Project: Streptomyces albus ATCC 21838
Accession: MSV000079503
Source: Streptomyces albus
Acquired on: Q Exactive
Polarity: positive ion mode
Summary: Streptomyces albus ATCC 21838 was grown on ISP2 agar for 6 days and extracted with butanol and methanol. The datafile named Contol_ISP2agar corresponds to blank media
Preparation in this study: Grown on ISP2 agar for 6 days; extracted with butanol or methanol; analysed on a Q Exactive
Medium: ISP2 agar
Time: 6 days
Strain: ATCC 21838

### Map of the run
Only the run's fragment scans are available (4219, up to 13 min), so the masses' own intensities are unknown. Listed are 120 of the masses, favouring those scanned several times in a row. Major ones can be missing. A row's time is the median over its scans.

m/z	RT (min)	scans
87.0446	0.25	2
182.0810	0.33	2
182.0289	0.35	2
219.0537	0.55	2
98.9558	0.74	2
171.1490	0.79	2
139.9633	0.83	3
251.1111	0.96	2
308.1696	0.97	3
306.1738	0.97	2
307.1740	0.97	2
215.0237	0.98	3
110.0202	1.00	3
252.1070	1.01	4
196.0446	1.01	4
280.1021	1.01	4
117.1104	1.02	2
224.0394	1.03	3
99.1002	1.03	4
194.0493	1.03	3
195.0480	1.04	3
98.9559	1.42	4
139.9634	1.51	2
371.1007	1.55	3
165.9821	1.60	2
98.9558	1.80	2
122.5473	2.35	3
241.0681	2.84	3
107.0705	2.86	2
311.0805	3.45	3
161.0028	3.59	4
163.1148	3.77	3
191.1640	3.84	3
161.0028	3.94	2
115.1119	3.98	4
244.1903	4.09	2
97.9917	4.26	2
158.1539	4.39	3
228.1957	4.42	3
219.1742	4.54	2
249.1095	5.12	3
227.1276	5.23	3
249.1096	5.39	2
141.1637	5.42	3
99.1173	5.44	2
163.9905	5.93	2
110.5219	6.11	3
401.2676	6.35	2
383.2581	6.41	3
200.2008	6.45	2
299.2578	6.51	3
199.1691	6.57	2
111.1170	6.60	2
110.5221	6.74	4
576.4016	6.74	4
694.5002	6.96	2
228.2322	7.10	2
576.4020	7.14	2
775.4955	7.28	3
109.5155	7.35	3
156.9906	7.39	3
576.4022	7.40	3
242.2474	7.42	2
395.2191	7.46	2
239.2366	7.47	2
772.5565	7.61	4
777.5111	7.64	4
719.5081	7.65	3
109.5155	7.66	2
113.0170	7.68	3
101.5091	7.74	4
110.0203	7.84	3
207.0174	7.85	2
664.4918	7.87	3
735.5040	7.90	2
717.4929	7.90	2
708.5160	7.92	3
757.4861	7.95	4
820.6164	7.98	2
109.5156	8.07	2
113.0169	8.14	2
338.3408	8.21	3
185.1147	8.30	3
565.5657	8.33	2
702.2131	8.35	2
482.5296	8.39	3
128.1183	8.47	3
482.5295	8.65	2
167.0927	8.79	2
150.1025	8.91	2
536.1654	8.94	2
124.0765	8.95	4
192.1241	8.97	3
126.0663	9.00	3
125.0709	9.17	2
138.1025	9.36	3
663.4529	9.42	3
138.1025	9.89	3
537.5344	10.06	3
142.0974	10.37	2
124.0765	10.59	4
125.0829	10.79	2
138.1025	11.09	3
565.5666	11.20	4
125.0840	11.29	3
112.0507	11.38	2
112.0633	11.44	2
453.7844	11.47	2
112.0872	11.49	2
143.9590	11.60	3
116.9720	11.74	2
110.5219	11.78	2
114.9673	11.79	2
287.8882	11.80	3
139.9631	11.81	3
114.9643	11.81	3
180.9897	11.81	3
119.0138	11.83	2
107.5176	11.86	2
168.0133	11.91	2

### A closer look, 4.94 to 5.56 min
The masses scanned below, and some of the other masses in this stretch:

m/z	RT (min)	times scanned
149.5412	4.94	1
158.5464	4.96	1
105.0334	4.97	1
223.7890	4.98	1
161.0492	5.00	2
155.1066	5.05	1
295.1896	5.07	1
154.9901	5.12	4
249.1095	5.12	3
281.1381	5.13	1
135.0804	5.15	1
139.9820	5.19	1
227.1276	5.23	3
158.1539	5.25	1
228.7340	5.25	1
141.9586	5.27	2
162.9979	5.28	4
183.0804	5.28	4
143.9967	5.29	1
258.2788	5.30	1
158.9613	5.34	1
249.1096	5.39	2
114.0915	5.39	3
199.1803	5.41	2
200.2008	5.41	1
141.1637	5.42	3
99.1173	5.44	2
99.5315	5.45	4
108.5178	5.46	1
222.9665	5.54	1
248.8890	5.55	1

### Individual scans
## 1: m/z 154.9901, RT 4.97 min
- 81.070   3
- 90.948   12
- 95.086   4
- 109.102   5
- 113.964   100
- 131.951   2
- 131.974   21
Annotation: Probably not a sample metabolite as such: iron adduct ion, FeC4H7N2O+. Confidence 0.92.

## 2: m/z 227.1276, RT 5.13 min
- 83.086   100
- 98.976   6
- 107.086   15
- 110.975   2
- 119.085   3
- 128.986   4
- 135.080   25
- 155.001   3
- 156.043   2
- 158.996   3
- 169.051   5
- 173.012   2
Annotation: Best ion formula, uncertain: C12H19O4+. This ion alone may not settle the call. Confidence 0.66.

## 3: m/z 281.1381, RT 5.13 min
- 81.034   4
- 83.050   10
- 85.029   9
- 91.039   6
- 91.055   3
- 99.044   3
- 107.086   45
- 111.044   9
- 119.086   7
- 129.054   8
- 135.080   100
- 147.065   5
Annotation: Composition C15H21O5+; not identified further. Confidence 0.99.
Candidates for C15H22O6 [M+H-H2O]+, with the chance of each:
9% Cc1ccc(C2OC(CO)C(O)C(C(O)CO)O2)cc1C
5% Cc1ccc(C2OCC(O)C(C(O)C(O)CO)O2)c(C)c1
86% none of these

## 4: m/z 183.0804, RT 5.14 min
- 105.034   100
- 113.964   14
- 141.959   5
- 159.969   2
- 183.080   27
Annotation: [M+H]+ of C13H10O: Benzophenone, O=C(c1ccccc1)c1ccccc1. Confidence 0.91. Likely class: Benzene and substituted derivatives.
Candidates for C13H10O [M+H]+, with the chance of each:
91% Benzophenone, O=C(c1ccccc1)c1ccccc1
9% none of these

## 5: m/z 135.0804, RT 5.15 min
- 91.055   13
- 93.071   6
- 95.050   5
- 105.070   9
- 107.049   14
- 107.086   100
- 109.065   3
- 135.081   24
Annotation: Composition C9H11O+; not identified further. Confidence 1.00. Likely class: Benzene and substituted derivatives.

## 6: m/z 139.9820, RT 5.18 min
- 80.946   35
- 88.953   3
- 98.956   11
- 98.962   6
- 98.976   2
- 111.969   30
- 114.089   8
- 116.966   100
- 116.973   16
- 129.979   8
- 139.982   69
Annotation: Reads as inorganic or metal-containing ion. Confidence 0.80.

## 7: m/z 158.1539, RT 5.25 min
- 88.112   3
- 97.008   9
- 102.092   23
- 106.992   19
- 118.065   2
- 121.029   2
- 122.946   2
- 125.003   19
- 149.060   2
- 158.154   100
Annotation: Neutral losses: C4H8 to 102.092. C9H20NO+; most likely C9H19NO as [M+H]+. No structure assigned.

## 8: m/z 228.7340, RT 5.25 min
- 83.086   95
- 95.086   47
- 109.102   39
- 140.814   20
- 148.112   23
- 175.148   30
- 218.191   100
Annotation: No formula scored well. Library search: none.

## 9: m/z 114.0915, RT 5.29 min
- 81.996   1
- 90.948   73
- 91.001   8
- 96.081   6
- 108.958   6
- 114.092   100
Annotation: Composition C6H12NO+; not identified further.

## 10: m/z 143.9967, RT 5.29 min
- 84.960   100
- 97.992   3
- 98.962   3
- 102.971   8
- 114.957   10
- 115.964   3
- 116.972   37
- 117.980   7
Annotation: Reads as inorganic or metal-containing ion. Confidence 0.80.

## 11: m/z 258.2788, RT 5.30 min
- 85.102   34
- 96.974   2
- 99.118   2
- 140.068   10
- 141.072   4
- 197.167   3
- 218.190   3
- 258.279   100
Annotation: Best ion formula, uncertain: C16H36NO+. Confidence 0.86.

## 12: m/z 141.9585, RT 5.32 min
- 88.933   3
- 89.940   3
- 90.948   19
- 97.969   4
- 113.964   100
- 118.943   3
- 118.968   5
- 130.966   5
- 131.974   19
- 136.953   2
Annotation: Reads as inorganic or metal-containing ion. Confidence 0.80.

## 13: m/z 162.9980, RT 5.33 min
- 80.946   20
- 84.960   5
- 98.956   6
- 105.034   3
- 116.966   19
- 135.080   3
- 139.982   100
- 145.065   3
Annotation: Reads as inorganic or metal-containing ion. Confidence 0.80.

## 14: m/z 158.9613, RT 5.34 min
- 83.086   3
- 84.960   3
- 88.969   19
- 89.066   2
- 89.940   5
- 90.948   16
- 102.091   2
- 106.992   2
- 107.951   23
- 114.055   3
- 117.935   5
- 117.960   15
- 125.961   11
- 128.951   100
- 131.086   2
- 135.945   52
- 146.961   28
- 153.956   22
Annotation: Reads as salt cluster ion. Confidence 0.80.

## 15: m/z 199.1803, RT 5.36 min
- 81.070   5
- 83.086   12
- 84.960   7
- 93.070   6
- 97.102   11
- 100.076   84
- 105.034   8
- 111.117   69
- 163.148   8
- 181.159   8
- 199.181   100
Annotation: Best ion formula, uncertain: C11H23N2O+. This ion alone may not settle the call. Confidence 0.77.

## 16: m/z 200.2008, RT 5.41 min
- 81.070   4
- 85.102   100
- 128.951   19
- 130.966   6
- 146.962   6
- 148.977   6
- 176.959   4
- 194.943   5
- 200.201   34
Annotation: Composition C12H26NO+; not identified further. Confidence 1.00.

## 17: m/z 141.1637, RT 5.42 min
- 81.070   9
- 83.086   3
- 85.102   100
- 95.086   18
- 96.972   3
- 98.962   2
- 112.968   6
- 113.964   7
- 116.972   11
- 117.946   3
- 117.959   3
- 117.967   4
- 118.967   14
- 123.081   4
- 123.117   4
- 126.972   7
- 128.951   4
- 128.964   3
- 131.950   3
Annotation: Composition C10H21+; not identified further. Confidence 1.00.

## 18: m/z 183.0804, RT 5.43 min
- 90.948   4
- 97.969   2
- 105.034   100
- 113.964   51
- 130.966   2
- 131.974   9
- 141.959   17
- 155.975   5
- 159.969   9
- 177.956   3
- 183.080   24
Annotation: Neutral losses: C6H6 to 105.034. Likely Benzophenone, O=C(c1ccccc1)c1ccccc1 (C13H10O, [M+H]+). Confidence 0.79. Likely class: Benzene and substituted derivatives.
Candidates for C13H10O [M+H]+, with the chance of each:
79% Benzophenone, O=C(c1ccccc1)c1ccccc1
21% none of these

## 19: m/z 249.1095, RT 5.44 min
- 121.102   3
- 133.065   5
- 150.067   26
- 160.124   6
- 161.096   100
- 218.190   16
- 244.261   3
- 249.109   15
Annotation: [M+Na]+ of C12H18O4; a weak lead is 1,6-Bis(acryloyloxy)hexane, C=CC(=O)OCCCCCCOC(=O)C=C or something close to it. This ion alone may not settle the call. Confidence 0.50.

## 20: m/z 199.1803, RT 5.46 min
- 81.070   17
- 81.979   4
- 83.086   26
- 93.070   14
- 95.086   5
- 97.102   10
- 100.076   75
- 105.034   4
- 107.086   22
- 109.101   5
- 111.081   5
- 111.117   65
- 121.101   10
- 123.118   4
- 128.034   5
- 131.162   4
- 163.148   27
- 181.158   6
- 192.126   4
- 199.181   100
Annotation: Best ion formula, uncertain: C11H23N2O+. This ion alone may not settle the call. Confidence 0.70.

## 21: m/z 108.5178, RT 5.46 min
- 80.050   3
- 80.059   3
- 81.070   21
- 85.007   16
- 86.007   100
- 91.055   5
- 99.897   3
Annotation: No formula scored well. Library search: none.

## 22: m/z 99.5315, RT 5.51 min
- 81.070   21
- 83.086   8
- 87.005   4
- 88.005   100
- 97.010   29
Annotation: No formula scored well. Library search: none.

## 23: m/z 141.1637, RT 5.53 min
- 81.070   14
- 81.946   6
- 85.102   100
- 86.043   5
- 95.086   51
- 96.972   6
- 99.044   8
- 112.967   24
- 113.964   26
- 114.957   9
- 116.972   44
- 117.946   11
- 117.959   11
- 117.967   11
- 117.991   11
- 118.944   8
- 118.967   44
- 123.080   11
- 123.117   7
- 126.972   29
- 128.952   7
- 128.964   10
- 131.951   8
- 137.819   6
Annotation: Neutral losses: C4H8 to 85.102. Composition C10H21+; not identified further.

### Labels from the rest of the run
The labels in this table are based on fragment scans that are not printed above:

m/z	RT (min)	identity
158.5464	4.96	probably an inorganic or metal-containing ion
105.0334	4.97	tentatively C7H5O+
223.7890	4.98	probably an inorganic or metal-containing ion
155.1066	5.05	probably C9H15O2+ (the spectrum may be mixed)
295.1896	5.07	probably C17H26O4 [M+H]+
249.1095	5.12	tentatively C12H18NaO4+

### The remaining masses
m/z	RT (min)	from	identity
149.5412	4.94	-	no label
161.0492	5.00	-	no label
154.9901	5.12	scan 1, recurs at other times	probably an iron adduct ion (perhaps background, or a peak's tail)
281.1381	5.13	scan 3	C15H21O5+
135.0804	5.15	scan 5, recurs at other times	C9H11O+ (perhaps background, or a peak's tail)
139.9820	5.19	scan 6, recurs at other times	probably an inorganic or metal-containing ion (perhaps background, or a peak's tail)
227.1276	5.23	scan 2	tentatively C12H19O4+
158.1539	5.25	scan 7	probably C9H19NO [M+H]+
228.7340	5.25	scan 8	no label
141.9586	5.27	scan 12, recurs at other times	probably an inorganic or metal-containing ion (perhaps background, or a peak's tail)
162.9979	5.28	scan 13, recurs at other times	probably an inorganic or metal-containing ion (perhaps background, or a peak's tail)
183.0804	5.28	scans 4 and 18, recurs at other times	Benzophenone, C13H10O [M+H]+, usually a lab contaminant (perhaps background, or a peak's tail)
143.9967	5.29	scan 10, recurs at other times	probably an inorganic or metal-containing ion (perhaps background, or a peak's tail)
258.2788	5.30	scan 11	tentatively C16H36NO+
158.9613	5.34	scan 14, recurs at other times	probably a salt cluster ion (perhaps background, or a peak's tail)
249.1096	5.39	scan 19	tentatively 1,6-Bis(acryloyloxy)hexane or an isomer, C12H18O4 [M+Na]+, usually a lab contaminant
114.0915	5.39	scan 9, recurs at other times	probably C6H12NO+ (perhaps background, or a peak's tail)
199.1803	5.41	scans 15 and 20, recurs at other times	tentatively C11H23N2O+ (perhaps background, or a peak's tail)
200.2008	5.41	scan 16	C12H26NO+
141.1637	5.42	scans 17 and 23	C10H21+
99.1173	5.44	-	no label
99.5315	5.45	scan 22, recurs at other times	no label (perhaps background, or a peak's tail)
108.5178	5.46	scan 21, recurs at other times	no label (perhaps background, or a peak's tail)
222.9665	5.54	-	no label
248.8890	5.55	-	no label